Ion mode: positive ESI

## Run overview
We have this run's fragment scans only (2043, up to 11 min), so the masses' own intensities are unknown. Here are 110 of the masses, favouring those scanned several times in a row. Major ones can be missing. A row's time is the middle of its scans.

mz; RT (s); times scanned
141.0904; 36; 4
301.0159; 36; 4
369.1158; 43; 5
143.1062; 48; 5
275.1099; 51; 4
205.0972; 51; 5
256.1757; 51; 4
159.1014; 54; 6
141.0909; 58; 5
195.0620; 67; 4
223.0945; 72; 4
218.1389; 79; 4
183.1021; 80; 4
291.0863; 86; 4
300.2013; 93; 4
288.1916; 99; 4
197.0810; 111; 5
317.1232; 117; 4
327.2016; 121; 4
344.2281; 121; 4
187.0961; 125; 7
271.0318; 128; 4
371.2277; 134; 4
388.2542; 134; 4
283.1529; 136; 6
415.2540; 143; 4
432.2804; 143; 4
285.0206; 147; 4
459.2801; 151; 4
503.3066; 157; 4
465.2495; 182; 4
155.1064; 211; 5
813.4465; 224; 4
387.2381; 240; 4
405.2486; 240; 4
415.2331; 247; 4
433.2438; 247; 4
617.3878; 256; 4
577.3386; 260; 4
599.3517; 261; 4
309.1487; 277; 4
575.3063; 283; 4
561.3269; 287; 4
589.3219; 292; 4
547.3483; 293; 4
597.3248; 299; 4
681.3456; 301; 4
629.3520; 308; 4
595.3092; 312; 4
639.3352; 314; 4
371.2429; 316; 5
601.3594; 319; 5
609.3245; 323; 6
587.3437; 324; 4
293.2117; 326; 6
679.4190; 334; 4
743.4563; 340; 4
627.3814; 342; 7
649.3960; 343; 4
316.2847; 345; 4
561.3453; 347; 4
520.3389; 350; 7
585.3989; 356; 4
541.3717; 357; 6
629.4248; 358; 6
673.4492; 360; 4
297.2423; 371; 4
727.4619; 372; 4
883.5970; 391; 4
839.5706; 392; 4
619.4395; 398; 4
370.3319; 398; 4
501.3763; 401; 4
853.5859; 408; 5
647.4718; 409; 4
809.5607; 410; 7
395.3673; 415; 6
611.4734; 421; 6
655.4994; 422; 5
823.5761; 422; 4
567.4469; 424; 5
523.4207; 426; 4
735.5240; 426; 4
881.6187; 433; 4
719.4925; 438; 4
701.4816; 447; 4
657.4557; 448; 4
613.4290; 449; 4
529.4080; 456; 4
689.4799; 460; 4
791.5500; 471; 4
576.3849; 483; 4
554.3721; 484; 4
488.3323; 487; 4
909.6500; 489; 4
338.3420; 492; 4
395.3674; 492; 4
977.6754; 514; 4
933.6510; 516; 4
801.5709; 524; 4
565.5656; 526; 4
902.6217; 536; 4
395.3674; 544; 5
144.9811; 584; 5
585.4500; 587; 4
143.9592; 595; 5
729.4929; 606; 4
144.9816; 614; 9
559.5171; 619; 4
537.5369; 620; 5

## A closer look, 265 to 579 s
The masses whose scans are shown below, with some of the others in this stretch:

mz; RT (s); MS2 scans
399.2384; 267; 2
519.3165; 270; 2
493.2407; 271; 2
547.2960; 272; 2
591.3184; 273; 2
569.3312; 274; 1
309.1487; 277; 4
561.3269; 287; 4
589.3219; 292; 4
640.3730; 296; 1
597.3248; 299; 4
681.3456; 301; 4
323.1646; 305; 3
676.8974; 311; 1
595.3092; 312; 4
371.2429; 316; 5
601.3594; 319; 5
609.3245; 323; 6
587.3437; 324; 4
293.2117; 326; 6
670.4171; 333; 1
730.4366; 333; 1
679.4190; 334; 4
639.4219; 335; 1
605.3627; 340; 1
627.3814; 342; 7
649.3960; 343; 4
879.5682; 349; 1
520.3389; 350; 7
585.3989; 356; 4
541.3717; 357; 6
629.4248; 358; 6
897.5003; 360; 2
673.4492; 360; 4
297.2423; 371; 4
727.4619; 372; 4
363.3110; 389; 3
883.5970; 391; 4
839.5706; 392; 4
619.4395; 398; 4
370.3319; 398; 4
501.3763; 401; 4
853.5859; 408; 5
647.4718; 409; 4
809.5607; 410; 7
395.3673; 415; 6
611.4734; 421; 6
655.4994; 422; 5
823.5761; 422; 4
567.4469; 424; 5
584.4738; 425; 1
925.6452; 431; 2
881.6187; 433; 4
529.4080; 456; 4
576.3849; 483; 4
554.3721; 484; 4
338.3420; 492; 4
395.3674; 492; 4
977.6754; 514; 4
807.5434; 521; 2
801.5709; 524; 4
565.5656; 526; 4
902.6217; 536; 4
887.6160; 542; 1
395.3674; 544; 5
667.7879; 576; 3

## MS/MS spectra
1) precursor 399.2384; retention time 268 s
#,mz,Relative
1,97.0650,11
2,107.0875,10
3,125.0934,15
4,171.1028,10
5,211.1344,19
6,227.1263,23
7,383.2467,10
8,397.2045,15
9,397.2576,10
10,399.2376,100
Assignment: Ion formula probably C21H35O7+. A better scan would help confirm this.

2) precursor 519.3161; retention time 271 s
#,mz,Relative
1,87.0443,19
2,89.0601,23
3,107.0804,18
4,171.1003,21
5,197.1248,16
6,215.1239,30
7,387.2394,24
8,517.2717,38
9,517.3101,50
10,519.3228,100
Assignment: Low-mass fragments fit 89.0601 C4H9O2+, 87.0443 C4H7O2+. Often a marker: 89.0601 (polyethylene glycol unit); isomers are possible. Formula: undetermined. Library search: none.

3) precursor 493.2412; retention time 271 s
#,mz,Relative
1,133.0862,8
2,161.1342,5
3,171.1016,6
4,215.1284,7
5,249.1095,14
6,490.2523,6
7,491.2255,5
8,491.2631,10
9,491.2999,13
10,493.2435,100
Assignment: Low-mass fragments fit 171.1016 C9H15O3+, 133.0862 C6H13O3+. Often a marker: 133.0862 (polyethylene glycol unit); isomers are possible. Formula: undetermined. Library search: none.

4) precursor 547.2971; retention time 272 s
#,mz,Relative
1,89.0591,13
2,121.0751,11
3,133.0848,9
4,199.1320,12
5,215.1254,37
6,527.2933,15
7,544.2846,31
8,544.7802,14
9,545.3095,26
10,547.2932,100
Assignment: Low-mass fragments fit 121.0751 C7H9N2+, 89.0591 C4H9O2+. Often a marker: 89.0591 (polyethylene glycol unit); isomers are possible. Formula: undetermined. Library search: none.

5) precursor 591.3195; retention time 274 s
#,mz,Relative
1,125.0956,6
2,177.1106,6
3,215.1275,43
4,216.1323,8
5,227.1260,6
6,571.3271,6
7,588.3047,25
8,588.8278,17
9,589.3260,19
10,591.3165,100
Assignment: Low-mass fragments fit 125.0956 C8H13O+. Formula: undetermined. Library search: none.

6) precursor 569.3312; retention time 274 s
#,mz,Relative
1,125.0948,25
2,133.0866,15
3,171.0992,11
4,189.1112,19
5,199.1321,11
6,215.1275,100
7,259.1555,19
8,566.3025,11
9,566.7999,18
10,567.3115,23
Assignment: Ion formula probably C30H49O10+. (p = 0.58).
Peaks: 125.0948: C8H13O+; 189.1112: C9H17O4+; 199.1321: C11H19O3+; 215.1275: C11H19O4+

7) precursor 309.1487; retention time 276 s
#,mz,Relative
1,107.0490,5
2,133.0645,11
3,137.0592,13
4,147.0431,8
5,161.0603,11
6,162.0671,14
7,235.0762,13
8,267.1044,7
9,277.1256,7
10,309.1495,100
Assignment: Low-mass fragments fit 107.0490 C7H7O+. Formula: undetermined. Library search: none.

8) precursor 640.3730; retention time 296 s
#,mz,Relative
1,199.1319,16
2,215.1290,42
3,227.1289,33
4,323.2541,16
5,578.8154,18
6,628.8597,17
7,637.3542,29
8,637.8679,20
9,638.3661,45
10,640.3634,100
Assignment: Formula: undetermined. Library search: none.

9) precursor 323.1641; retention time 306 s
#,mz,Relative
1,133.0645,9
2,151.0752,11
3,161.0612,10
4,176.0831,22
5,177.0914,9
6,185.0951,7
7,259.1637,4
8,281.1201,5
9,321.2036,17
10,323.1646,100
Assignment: Ion formula C21H23O3+; adduct and structure open. (p = 0.94).
Peaks: 133.0645: C9H9O+; 151.0752: C9H11O2+; 176.0831: C11H12O2+•; 177.0914: C11H13O2+; 185.0951: C13H13O+; 323.1646: C21H23O3+ precursor

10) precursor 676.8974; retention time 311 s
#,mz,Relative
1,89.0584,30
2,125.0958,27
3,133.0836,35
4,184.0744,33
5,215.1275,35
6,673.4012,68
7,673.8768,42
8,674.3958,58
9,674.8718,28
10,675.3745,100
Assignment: Low-mass fragments fit 125.0958 C8H13O+. Formula: undetermined. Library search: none.

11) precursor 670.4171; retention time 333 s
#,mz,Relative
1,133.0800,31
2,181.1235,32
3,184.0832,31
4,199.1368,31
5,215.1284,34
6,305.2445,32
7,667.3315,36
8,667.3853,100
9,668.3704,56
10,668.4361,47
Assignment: Ion formula probably C36H64NO6S2+. This ion alone may not settle the call.

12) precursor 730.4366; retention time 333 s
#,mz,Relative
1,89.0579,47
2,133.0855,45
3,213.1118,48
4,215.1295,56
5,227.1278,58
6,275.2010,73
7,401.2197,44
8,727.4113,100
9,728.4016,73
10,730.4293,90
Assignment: Low-mass fragments fit 133.0855 C6H13O3+. Often a marker: 133.0855 (polyethylene glycol unit); isomers are possible. Formula: undetermined. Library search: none.

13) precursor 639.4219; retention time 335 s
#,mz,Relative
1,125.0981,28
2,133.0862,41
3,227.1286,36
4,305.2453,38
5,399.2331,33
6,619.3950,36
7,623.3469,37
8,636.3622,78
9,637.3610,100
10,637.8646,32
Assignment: Low-mass fragments fit 133.0862 C6H13O3+. Often a marker: 133.0862 (polyethylene glycol unit); isomers are possible. Formula: undetermined. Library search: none.

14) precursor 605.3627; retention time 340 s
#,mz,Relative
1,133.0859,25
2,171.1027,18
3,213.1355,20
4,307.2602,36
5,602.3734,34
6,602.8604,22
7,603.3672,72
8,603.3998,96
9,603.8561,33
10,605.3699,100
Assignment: Low-mass fragments fit 133.0859 C6H13O3+. Often a marker: 133.0859 (polyethylene glycol unit); isomers are possible. Formula: undetermined. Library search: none.

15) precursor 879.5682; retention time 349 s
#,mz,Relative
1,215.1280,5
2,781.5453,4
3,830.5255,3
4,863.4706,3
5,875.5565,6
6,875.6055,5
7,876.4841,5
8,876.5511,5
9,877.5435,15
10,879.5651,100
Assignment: Formula: undetermined. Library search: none.

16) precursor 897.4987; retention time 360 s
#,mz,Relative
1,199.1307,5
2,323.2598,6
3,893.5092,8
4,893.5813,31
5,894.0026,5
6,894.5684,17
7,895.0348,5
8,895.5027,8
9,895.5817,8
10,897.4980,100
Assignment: Ion formula probably C48H74NaO14+. A better scan would help confirm this.

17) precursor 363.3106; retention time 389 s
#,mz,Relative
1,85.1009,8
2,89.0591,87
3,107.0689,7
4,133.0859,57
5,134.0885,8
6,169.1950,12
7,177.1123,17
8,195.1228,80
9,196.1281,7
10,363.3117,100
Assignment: Level 4: C20H42O5 | [M+H]+.
Peaks: 85.1009: C6H13+; 169.1950: C12H25+; 195.1228: C8H19O5+; 363.3117: C20H43O5+ precursor

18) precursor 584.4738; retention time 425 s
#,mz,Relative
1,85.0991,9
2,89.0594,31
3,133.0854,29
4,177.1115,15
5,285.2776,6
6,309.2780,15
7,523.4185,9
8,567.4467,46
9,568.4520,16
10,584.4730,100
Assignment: C30H66NO9+; most likely C30H62O9 as [M+NH4]+. No structure assigned. (p = 0.91). Likely class: Organooxygen compounds.
Candidates for C30H62O9 [M+NH4]+, with the chance of each: CCCCCCCCCCCCCCOCCOCCOCCOCCOCCOCCOCCOCCO: 0.51; something else: 0.49
Peaks: 89.0594: C4H9O2+; 133.0854: C6H13O3+; 177.1115: C8H17O4+; 285.2776: C18H37O2+; 309.2780: C20H37O2+; 523.4185: C28H59O8+ (loss of C2H7NO); 567.4467: C30H63O9+ (loss of NH3); 584.4730: C30H66NO9+ precursor

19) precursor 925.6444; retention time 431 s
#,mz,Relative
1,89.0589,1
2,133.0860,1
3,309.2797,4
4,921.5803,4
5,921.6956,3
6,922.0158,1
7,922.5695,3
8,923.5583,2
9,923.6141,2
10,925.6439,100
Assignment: Low-mass fragments fit 133.0860 C6H13O3+, 89.0589 C4H9O2+. Often a marker: 133.0860 (polyethylene glycol unit), 89.0589 (polyethylene glycol unit); isomers are possible. Formula: undetermined. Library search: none.

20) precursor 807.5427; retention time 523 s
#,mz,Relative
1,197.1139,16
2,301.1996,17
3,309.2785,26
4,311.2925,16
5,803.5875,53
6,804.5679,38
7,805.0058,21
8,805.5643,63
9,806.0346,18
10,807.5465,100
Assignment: Formula: undetermined. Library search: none.

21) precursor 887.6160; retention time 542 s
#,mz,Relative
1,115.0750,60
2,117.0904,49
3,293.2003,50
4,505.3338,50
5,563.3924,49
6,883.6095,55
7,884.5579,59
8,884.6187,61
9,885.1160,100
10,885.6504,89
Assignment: Low-mass fragments fit 115.0750 C6H11O2+. Formula: undetermined. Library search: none.

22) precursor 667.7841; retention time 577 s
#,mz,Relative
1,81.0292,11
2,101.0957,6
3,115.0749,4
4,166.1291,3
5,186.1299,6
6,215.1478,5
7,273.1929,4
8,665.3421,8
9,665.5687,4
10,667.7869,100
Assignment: Low-mass fragments fit 115.0749 C6H11O2+, 101.0957 C6H13O+. Formula: undetermined. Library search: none.

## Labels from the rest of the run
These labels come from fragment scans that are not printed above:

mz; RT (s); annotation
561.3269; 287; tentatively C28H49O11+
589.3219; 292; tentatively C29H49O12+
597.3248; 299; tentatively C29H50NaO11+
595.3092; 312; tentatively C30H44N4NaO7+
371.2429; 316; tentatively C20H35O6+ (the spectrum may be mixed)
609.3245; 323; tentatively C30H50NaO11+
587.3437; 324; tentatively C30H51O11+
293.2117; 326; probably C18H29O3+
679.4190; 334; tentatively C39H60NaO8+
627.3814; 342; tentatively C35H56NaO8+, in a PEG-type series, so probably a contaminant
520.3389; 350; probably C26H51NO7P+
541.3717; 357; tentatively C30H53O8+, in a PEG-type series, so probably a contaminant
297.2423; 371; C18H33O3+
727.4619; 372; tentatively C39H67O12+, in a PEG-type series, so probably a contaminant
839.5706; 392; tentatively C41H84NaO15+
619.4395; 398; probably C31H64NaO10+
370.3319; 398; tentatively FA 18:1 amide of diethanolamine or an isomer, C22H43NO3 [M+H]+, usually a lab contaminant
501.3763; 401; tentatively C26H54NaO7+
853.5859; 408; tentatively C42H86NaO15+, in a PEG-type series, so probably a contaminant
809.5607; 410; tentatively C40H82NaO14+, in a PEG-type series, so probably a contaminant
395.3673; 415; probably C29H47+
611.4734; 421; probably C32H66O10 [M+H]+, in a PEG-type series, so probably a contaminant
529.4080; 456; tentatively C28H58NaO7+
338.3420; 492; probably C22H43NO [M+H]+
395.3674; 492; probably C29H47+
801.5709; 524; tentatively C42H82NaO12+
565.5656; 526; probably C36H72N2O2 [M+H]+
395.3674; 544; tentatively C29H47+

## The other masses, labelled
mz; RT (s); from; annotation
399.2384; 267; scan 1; tentatively C21H35O7+
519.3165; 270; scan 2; not assigned
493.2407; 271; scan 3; not assigned
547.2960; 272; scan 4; not assigned
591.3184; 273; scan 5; not assigned
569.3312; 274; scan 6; tentatively C30H49O10+, in a PEG-type series, so probably a contaminant
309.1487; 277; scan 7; not assigned
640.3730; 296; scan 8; not assigned
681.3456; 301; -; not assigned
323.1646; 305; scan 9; C21H23O3+
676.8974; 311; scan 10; not assigned
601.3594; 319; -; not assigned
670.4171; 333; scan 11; tentatively C36H64NO6S2+
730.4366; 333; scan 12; not assigned
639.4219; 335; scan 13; not assigned
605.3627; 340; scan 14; not assigned
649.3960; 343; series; probably a PEG-type polymer or detergent, in a series with steps of C2H4O
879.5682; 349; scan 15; not assigned
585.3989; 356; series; probably a PEG-type polymer or detergent, in a series with steps of C2H4O
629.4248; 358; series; probably a PEG-type polymer or detergent, in a series with steps of C2H4O
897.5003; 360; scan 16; tentatively C48H74NaO14+
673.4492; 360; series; probably a PEG-type polymer or detergent, in a series with steps of C2H4O
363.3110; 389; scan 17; probably C20H42O5 [M+H]+, in a PEG-type series, so probably a contaminant
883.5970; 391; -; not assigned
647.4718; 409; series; probably a PEG-type polymer or detergent, in a series with steps of C2H4O
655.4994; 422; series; probably a PEG-type polymer or detergent, in a series with steps of C2H4O
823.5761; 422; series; probably a PEG-type polymer or detergent, in a series with steps of C2H4O
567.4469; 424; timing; probably [M+H]+ of the molecule that gives 584.4738 (C30H62O9)
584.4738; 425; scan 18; probably C30H62O9 [M+NH4]+
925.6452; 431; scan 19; not assigned
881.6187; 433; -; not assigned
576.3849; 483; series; probably a PEG-type polymer or detergent, in a series with steps of C2H4O
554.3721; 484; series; probably a PEG-type polymer or detergent, in a series with steps of C2H4O
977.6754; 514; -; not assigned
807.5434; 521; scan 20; not assigned
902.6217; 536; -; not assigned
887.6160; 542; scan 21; not assigned
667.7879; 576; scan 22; not assigned

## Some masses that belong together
- At 425 s, 2 masses probably come from one molecule, C30H62O9: 584.4738 [M+NH4]+ and 567.4469 [M+H]+.